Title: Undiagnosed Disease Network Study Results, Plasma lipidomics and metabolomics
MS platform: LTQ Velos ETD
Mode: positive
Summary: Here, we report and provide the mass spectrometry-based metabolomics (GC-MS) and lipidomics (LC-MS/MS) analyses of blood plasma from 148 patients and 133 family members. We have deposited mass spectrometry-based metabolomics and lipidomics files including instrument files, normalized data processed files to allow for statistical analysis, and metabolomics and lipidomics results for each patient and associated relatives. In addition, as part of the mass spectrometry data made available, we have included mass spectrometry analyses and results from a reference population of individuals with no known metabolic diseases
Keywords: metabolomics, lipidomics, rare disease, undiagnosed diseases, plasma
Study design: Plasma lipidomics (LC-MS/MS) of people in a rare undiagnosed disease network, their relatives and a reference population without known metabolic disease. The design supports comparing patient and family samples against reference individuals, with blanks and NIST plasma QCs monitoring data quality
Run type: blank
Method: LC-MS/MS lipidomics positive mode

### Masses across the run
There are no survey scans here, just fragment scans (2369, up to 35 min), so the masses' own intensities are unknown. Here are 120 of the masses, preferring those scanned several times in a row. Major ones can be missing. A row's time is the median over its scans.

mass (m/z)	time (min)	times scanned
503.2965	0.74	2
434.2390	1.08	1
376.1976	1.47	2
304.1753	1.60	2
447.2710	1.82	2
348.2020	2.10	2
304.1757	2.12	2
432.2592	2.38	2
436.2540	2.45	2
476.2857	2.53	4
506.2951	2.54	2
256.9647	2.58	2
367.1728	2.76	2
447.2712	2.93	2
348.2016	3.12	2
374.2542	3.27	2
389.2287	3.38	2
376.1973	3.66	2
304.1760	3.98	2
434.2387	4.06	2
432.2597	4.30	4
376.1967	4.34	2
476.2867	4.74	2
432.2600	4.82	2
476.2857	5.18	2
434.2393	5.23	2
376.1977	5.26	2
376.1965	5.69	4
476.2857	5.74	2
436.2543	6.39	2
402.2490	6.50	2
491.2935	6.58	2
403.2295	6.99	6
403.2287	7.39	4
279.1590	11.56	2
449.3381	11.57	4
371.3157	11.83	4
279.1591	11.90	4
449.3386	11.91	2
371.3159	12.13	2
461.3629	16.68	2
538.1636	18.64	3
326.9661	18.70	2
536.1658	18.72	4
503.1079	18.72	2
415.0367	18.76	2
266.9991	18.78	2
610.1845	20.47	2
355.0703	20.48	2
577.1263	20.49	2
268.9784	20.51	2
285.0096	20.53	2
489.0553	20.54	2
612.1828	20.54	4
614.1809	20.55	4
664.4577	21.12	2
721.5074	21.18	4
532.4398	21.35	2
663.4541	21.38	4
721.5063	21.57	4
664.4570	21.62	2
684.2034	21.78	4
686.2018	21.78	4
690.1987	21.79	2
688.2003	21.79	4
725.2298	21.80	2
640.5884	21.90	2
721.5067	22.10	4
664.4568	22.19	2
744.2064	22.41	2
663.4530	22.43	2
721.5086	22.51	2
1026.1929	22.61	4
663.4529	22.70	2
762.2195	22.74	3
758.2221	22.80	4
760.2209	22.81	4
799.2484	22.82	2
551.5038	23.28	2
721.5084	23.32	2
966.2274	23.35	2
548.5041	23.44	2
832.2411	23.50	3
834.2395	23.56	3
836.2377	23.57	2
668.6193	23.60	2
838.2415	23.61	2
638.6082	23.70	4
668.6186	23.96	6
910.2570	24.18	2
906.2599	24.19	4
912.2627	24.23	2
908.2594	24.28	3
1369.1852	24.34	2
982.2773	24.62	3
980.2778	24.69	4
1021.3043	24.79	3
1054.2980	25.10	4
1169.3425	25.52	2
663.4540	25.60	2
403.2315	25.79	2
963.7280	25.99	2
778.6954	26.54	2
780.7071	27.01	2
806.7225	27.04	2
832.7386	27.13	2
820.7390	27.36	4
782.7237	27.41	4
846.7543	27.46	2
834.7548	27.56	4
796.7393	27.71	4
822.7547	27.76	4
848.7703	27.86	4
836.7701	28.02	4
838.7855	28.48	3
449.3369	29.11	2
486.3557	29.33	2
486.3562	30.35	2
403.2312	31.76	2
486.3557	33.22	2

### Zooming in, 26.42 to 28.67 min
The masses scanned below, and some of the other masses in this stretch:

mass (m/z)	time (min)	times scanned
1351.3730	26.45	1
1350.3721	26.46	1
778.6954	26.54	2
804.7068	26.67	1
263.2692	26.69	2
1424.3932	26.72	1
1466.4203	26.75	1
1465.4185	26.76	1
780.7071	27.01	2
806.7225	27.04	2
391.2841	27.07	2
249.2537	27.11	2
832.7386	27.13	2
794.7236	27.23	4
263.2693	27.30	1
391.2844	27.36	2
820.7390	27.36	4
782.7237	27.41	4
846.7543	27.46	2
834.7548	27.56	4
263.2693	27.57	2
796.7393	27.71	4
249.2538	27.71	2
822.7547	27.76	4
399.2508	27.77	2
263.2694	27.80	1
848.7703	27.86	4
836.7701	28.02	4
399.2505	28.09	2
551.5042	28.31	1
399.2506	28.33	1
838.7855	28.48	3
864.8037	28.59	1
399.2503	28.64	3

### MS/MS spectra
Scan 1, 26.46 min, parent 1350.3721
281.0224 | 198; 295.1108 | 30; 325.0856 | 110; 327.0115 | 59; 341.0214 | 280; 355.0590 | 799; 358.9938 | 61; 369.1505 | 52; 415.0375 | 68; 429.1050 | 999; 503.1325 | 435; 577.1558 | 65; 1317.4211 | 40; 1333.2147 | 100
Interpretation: Reads as siloxane background ion. A better scan would help confirm this. Estimated probability 0.93.

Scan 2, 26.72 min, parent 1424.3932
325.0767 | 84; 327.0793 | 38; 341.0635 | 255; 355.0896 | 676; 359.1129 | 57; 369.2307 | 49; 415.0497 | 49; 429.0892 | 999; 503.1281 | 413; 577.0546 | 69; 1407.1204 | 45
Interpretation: Reads as siloxane background ion. A better scan would help confirm this. Estimated probability 0.93.

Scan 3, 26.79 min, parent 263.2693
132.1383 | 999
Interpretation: Ion formula probably C14H35N2O2+. Estimated probability 0.74.
Peak formulas, by exact mass: 132.1383 C7H18NO+

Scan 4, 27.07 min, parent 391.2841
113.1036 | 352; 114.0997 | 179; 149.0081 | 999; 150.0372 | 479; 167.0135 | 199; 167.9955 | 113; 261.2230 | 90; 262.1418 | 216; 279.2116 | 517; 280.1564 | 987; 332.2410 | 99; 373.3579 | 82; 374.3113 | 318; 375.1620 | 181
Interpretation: Ion formula probably C24H39O4+. Some main peaks are unassigned, so the spectrum may be mixed.

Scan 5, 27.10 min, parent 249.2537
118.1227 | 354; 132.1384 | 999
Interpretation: Fragments with one fitting formula: 132.1384 C7H18NO+, 118.1227 C6H16NO+.

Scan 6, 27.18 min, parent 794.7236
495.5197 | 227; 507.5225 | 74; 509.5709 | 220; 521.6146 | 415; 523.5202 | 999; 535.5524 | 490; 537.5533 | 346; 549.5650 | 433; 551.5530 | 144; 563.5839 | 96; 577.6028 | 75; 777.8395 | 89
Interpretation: Ion formula probably C49H96NO6+. A better scan would help confirm this.

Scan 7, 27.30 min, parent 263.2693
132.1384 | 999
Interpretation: Ion formula probably C14H35N2O2+. Estimated probability 0.74.
Peak formulas, by exact mass: 132.1384 C7H18NO+

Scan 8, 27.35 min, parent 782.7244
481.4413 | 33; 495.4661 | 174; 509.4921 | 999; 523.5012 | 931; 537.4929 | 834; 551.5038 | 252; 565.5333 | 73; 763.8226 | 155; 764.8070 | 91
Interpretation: Ion formula C48H96NO6+; adduct and structure open. A better scan would help confirm this.

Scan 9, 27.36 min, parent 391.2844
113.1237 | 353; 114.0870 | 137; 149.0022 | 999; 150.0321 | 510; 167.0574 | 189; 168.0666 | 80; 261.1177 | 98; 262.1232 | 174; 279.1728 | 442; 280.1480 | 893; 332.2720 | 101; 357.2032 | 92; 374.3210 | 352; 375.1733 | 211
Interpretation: Ion formula C24H39O4+; adduct and structure open. A better scan would help confirm this. Some main peaks are unassigned, so the spectrum may be mixed.

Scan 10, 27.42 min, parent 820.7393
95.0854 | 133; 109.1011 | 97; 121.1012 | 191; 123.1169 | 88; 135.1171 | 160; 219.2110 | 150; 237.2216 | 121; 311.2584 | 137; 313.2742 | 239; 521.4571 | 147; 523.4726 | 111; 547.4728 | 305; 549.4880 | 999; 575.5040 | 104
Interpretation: triacylglycerol; TG 48:2; C51H94O6; [M+NH4]+.
Peak formulas, by exact mass: 95.0854 C7H11+; 109.1011 C8H13+; 121.1012 C9H13+; 123.1169 C9H15+; 135.1171 C10H15+; 219.2110 C16H27+; 237.2216 C16H29O+; 311.2584 C19H35O3+; 313.2742 C19H37O3+; 521.4571 C33H61O4+; 523.4726 C33H63O4+; 547.4728 C35H63O4+; 549.4880 C35H65O4+; 575.5040 C37H67O4+

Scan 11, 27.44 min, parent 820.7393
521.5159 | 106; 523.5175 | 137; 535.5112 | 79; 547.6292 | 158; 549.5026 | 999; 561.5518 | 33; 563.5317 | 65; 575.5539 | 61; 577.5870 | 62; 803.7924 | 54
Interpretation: Ion formula C51H98NO6+; adduct and structure open. A better scan would help confirm this. Some main peaks are unassigned, so the spectrum may be mixed.

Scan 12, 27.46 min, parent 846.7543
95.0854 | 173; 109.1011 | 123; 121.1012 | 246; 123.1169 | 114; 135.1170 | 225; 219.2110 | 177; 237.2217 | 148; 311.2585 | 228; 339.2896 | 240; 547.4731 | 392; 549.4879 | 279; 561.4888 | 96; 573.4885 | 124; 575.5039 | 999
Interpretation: Lipid: TG 50:3 (C53H96O6, [M+NH4]+).
Peak formulas, by exact mass: 95.0854 C7H11+; 109.1011 C8H13+; 121.1012 C9H13+; 123.1169 C9H15+; 135.1170 C10H15+; 219.2110 C16H27+; 237.2217 C16H29O+; 311.2585 C19H35O3+; 339.2896 C21H39O3+; 547.4731 C35H63O4+; 549.4879 C35H65O4+; 561.4888 C36H65O4+; 573.4885 C37H65O4+; 575.5039 C37H67O4+

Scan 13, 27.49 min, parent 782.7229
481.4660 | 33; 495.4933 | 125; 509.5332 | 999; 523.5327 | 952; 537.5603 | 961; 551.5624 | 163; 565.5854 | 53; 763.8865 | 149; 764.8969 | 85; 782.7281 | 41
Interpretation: Ion formula probably C48H96NO6+. Estimated probability 0.79.
Peak formulas, by exact mass: 537.5603 C36H73O2+; 782.7281 C48H96NO6+ precursor

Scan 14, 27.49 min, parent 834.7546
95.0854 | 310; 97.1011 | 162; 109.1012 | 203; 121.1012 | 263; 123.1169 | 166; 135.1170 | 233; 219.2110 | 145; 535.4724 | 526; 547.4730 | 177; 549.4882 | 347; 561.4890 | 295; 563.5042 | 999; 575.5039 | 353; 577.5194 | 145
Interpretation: Level 3: TG 49:2 | C52H96O6 | [M+NH4]+.
Peak formulas, by exact mass: 95.0854 C7H11+; 97.1011 C7H13+; 109.1012 C8H13+; 121.1012 C9H13+; 123.1169 C9H15+; 135.1170 C10H15+; 219.2110 C16H27+; 535.4724 C34H63O4+; 547.4730 C35H63O4+; 549.4882 C35H65O4+; 561.4890 C36H65O4+; 563.5042 C36H67O4+; 575.5039 C37H67O4+; 577.5194 C37H69O4+

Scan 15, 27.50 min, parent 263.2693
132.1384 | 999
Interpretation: Ion formula probably C14H35N2O2+. Estimated probability 0.74.
Peak formulas, by exact mass: 132.1384 C7H18NO+

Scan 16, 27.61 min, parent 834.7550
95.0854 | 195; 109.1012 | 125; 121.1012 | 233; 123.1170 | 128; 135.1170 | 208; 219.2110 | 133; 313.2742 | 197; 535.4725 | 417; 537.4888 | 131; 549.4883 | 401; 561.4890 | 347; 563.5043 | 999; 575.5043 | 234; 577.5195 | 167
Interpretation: triacylglycerol; TG 49:2; C52H96O6; [M+NH4]+.
Peak formulas, by exact mass: 95.0854 C7H11+; 109.1012 C8H13+; 121.1012 C9H13+; 123.1170 C9H15+; 135.1170 C10H15+; 219.2110 C16H27+; 313.2742 C19H37O3+; 535.4725 C34H63O4+; 537.4888 C34H65O4+; 549.4883 C35H65O4+; 561.4890 C36H65O4+; 563.5043 C36H67O4+; 575.5043 C37H67O4+; 577.5195 C37H69O4+

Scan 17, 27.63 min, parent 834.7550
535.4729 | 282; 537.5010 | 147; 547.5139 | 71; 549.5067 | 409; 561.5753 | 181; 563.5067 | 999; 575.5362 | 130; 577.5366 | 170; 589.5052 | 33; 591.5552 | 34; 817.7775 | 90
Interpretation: Ion formula C52H100NO6+; adduct and structure open.

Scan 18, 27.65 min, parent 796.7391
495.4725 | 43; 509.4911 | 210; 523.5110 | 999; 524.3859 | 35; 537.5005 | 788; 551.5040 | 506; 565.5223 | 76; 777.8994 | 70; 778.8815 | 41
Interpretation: Ion formula probably C49H98NO6+.
Peak formulas, by exact mass: 523.5110 C34H67O3+; 551.5040 C35H67O4+

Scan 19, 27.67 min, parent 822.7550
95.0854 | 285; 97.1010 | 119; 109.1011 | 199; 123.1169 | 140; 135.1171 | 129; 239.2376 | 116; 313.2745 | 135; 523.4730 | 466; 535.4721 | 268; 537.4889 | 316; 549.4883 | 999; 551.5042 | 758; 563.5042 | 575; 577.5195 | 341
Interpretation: triacylglycerol; TG 48:1; C51H96O6; [M+NH4]+.
Peak formulas, by exact mass: 95.0854 C7H11+; 97.1010 C7H13+; 109.1011 C8H13+; 123.1169 C9H15+; 135.1171 C10H15+; 239.2376 C16H31O+; 313.2745 C19H37O3+; 523.4730 C33H63O4+; 535.4721 C34H63O4+; 537.4889 C34H65O4+; 549.4883 C35H65O4+; 551.5042 C35H67O4+; 563.5042 C36H67O4+; 577.5195 C37H69O4+

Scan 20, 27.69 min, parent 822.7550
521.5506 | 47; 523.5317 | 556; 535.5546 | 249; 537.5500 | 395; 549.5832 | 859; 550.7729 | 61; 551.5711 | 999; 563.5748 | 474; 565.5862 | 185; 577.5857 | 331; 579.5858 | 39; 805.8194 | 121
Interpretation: Ion formula probably C51H100NO6+. A better scan would help confirm this. Estimated probability 0.86.
Peak formulas, by exact mass: 563.5748 C38H75O2+

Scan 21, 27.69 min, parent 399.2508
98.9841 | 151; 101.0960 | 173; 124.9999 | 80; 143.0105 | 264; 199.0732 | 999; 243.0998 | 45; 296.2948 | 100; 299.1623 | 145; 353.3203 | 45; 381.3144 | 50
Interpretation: Formula C18H39O7P, ion [M+H]+. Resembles Tri(butoxyethyl)phosphate (CCCCOCCOP(=O)(OCCOCCCC)OCCOCCCC) but not peak for peak; possibly an isomer.
Peak formulas, by exact mass: 124.9999 C2H6O4P+; 143.0105 C2H8O5P+; 199.0732 C6H16O5P+; 243.0998 C8H20O6P+; 299.1623 C12H28O6P+

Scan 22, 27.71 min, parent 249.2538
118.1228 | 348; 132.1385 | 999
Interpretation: Fragments with one fitting formula: 132.1385 C7H18NO+, 118.1228 C6H16NO+.

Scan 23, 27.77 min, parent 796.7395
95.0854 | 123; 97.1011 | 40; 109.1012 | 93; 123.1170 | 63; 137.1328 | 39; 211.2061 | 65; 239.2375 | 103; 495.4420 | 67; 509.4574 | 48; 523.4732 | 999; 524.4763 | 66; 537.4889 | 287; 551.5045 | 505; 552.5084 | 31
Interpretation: Level 3: TG 46:0 | C49H94O6 | [M+NH4]+.
Peak formulas, by exact mass: 95.0854 C7H11+; 109.1012 C8H13+; 123.1170 C9H15+; 211.2061 C14H27O+; 239.2375 C16H31O+; 495.4420 C31H59O4+; 509.4574 C32H61O4+; 523.4732 C33H63O4+; 537.4889 C34H65O4+; 551.5045 C35H67O4+

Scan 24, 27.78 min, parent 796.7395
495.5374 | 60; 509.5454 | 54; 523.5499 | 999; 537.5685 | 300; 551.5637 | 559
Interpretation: Ion formula probably C49H98NO6+. A better scan would help confirm this.

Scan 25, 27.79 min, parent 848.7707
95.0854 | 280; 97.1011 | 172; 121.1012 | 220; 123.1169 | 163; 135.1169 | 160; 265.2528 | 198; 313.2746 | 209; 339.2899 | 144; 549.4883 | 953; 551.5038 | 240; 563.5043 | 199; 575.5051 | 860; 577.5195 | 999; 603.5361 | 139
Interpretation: Lipid: TG 50:2 (C53H98O6, [M+NH4]+).
Peak formulas, by exact mass: 95.0854 C7H11+; 97.1011 C7H13+; 121.1012 C9H13+; 123.1169 C9H15+; 135.1169 C10H15+; 265.2528 C18H33O+; 313.2746 C19H37O3+; 339.2899 C21H39O3+; 549.4883 C35H65O4+; 551.5038 C35H67O4+; 563.5043 C36H67O4+; 575.5051 C37H67O4+; 577.5195 C37H69O4+; 603.5361 C39H71O4+

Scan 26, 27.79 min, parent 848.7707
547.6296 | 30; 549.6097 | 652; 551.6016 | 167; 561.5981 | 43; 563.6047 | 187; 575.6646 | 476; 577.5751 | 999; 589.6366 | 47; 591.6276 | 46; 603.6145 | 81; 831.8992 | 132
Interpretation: Ion formula probably C53H102NO6+.

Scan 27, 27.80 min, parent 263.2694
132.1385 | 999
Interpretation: Ion formula probably C14H35N2O2+. Estimated probability 0.74.
Peak formulas, by exact mass: 132.1385 C7H18NO+

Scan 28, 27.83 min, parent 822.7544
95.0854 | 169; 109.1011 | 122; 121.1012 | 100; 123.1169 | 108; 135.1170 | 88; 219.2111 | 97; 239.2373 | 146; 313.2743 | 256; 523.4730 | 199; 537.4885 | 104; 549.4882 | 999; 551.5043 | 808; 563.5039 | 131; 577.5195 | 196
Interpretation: Lipid: TG 48:1 (C51H96O6, [M+NH4]+).
Peak formulas, by exact mass: 95.0854 C7H11+; 109.1011 C8H13+; 121.1012 C9H13+; 123.1169 C9H15+; 135.1170 C10H15+; 219.2111 C16H27+; 239.2373 C16H31O+; 313.2743 C19H37O3+; 523.4730 C33H63O4+; 537.4885 C34H65O4+; 549.4882 C35H65O4+; 551.5043 C35H67O4+; 563.5039 C36H67O4+; 577.5195 C37H69O4+

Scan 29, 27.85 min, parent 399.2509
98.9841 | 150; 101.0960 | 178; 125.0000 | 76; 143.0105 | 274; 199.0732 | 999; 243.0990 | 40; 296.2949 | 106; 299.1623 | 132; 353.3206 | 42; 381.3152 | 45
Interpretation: Tentative: Tri(butoxyethyl)phosphate (C18H39O7P, [M+H]+), CCCCOCCOP(=O)(OCCOCCCC)OCCOCCCC, or a close isomer.
Peak formulas, by exact mass: 125.0000 C2H6O4P+; 143.0105 C2H8O5P+; 199.0732 C6H16O5P+; 243.0990 C8H20O6P+; 299.1623 C12H28O6P+

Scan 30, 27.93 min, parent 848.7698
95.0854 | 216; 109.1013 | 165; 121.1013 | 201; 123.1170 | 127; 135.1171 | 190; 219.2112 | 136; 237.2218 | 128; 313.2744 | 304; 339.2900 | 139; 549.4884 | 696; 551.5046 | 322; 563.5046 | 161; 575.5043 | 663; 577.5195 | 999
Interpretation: Lipid: TG 50:2 (C53H98O6, [M+NH4]+).
Peak formulas, by exact mass: 95.0854 C7H11+; 109.1013 C8H13+; 121.1013 C9H13+; 123.1170 C9H15+; 135.1171 C10H15+; 219.2112 C16H27+; 237.2218 C16H29O+; 313.2744 C19H37O3+; 339.2900 C21H39O3+; 549.4884 C35H65O4+; 551.5046 C35H67O4+; 563.5046 C36H67O4+; 575.5043 C37H67O4+; 577.5195 C37H69O4+

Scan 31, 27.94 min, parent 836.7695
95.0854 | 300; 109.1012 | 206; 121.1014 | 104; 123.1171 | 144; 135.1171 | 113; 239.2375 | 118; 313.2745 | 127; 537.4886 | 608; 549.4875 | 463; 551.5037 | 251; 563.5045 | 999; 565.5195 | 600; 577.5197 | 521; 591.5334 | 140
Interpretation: Level 3: TG 49:1 | C52H98O6 | [M+NH4]+.
Peak formulas, by exact mass: 95.0854 C7H11+; 109.1012 C8H13+; 121.1014 C9H13+; 123.1171 C9H15+; 135.1171 C10H15+; 239.2375 C16H31O+; 313.2745 C19H37O3+; 537.4886 C34H65O4+; 549.4875 C35H65O4+; 551.5037 C35H67O4+; 563.5045 C36H67O4+; 565.5195 C36H69O4+; 577.5197 C37H69O4+; 591.5334 C38H71O4+

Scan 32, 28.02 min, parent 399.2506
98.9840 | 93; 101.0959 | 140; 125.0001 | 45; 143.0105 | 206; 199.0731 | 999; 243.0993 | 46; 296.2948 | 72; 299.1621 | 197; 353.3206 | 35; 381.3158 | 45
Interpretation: Formula C18H39O7P, ion [M+H]+. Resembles Tri(butoxyethyl)phosphate (CCCCOCCOP(=O)(OCCOCCCC)OCCOCCCC) but not peak for peak; possibly an isomer.
Peak formulas, by exact mass: 98.9840 H4O4P+; 101.0959 C6H13O+; 125.0001 C2H6O4P+; 143.0105 C2H8O5P+; 199.0731 C6H16O5P+; 243.0993 C8H20O6P+; 299.1621 C12H28O6P+

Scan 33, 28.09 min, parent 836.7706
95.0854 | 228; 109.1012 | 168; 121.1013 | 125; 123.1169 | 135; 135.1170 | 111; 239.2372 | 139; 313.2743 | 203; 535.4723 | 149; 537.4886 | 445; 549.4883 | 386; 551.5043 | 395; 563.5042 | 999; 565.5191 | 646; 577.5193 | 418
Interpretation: Level 3: TG 49:1 | C52H98O6 | [M+NH4]+.
Peak formulas, by exact mass: 95.0854 C7H11+; 109.1012 C8H13+; 121.1013 C9H13+; 123.1169 C9H15+; 135.1170 C10H15+; 239.2372 C16H31O+; 313.2743 C19H37O3+; 535.4723 C34H63O4+; 537.4886 C34H65O4+; 549.4883 C35H65O4+; 551.5043 C35H67O4+; 563.5042 C36H67O4+; 565.5191 C36H69O4+; 577.5193 C37H69O4+

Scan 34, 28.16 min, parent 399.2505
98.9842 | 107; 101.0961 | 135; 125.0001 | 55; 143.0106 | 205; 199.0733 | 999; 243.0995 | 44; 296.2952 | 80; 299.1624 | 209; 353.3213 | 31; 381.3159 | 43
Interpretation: Level 3: C18H39O7P | [M+H]+ | Tri(butoxyethyl)phosphate or isomer | O(CCCC)CCOP(=O)(OCCOCCCC)OCCOCCCC.
Peak formulas, by exact mass: 98.9842 H4O4P+; 101.0961 C6H13O+; 125.0001 C2H6O4P+; 143.0106 C2H8O5P+; 199.0733 C6H16O5P+; 243.0995 C8H20O6P+; 299.1624 C12H28O6P+

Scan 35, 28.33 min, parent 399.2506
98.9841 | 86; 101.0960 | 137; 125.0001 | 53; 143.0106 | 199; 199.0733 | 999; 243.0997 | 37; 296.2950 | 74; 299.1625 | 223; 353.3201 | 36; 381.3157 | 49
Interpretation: Formula C18H39O7P, ion [M+H]+. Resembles Tri(butoxyethyl)phosphate (CCCCOCCOP(=O)(OCCOCCCC)OCCOCCCC) but not peak for peak; possibly an isomer.
Peak formulas, by exact mass: 98.9841 H4O4P+; 101.0960 C6H13O+; 125.0001 C2H6O4P+; 143.0106 C2H8O5P+; 199.0733 C6H16O5P+; 243.0997 C8H20O6P+; 299.1625 C12H28O6P+

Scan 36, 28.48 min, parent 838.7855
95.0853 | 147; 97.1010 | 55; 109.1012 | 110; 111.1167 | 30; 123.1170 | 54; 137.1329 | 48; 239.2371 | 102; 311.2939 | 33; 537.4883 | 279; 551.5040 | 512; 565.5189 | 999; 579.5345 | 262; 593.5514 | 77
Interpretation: Lipid: TG 49:0 (C52H100O6, [M+NH4]+).
Peak formulas, by exact mass: 95.0853 C7H11+; 97.1010 C7H13+; 109.1012 C8H13+; 123.1170 C9H15+; 137.1329 C10H17+; 239.2371 C16H31O+; 537.4883 C34H65O4+; 551.5040 C35H67O4+; 565.5189 C36H69O4+; 579.5345 C37H71O4+; 593.5514 C38H73O4+

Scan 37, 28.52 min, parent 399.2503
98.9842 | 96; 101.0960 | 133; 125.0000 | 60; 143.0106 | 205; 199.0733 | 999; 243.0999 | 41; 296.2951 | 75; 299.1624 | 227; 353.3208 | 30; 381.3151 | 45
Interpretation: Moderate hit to Tri(butoxyethyl)phosphate, CCCCOCCOP(=O)(OCCOCCCC)OCCOCCCC; C18H39O7P as [M+H]+. The formula is firmer than the structure.
Peak formulas, by exact mass: 98.9842 H4O4P+; 101.0960 C6H13O+; 125.0000 C2H6O4P+; 143.0106 C2H8O5P+; 199.0733 C6H16O5P+; 243.0999 C8H20O6P+; 299.1624 C12H28O6P+

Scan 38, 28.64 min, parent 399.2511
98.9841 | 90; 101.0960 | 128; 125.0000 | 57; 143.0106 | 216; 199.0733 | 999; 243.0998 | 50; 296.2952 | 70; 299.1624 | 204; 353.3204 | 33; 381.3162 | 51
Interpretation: Tentative: Tri(butoxyethyl)phosphate (C18H39O7P, [M+H]+), C(CCC)OCCOP(=O)(OCCOCCCC)OCCOCCCC, or a close isomer.
Peak formulas, by exact mass: 125.0000 C2H6O4P+; 143.0106 C2H8O5P+; 199.0733 C6H16O5P+; 243.0998 C8H20O6P+; 299.1624 C12H28O6P+

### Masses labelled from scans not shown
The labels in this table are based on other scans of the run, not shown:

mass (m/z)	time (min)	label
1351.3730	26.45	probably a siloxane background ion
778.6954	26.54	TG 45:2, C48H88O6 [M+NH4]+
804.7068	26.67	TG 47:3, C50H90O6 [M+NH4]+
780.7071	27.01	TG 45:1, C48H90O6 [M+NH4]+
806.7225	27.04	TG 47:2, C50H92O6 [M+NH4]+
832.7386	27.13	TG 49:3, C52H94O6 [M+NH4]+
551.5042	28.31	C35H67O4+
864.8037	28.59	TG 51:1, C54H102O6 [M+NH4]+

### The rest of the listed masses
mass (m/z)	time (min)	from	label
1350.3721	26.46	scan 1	probably a siloxane background ion
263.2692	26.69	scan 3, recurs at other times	tentatively C14H35N2O2+ (perhaps background, or a peak's tail)
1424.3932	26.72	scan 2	probably a siloxane background ion
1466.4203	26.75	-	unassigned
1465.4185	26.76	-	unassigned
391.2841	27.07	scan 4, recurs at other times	tentatively C24H39O4+ (the spectrum may be mixed) (perhaps background, or a peak's tail)
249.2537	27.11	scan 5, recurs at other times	unassigned (perhaps background, or a peak's tail)
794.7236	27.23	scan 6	tentatively C49H96NO6+
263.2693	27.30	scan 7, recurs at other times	tentatively C14H35N2O2+ (perhaps background, or a peak's tail)
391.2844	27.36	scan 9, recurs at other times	probably C24H39O4+ (the spectrum may be mixed) (perhaps background, or a peak's tail)
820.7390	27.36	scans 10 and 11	TG 48:2, C51H94O6 [M+NH4]+
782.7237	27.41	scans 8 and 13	probably C48H96NO6+
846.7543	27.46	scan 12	TG 50:3, C53H96O6 [M+NH4]+
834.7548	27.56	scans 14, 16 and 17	TG 49:2, C52H96O6 [M+NH4]+
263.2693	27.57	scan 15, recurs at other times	tentatively C14H35N2O2+ (perhaps background, or a peak's tail)
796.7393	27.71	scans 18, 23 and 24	TG 46:0, C49H94O6 [M+NH4]+
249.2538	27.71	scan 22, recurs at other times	unassigned (perhaps background, or a peak's tail)
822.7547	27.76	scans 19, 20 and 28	TG 48:1, C51H96O6 [M+NH4]+
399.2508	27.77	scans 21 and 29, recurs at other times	tentatively Tri(butoxyethyl)phosphate or an isomer, C18H39O7P [M+H]+, usually a lab contaminant (perhaps background, or a peak's tail)
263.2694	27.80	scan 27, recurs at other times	tentatively C14H35N2O2+ (perhaps background, or a peak's tail)
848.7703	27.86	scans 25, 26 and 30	TG 50:2, C53H98O6 [M+NH4]+
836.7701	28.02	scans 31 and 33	TG 49:1, C52H98O6 [M+NH4]+
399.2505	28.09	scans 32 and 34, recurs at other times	tentatively Tri(butoxyethyl)phosphate or an isomer, C18H39O7P [M+H]+, usually a lab contaminant (perhaps background, or a peak's tail)
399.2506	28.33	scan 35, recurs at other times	tentatively Tri(butoxyethyl)phosphate or an isomer, C18H39O7P [M+H]+, usually a lab contaminant (perhaps background, or a peak's tail)
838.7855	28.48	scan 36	TG 49:0, C52H100O6 [M+NH4]+
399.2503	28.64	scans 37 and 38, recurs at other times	tentatively Tri(butoxyethyl)phosphate or an isomer, C18H39O7P [M+H]+, usually a lab contaminant (perhaps background, or a peak's tail)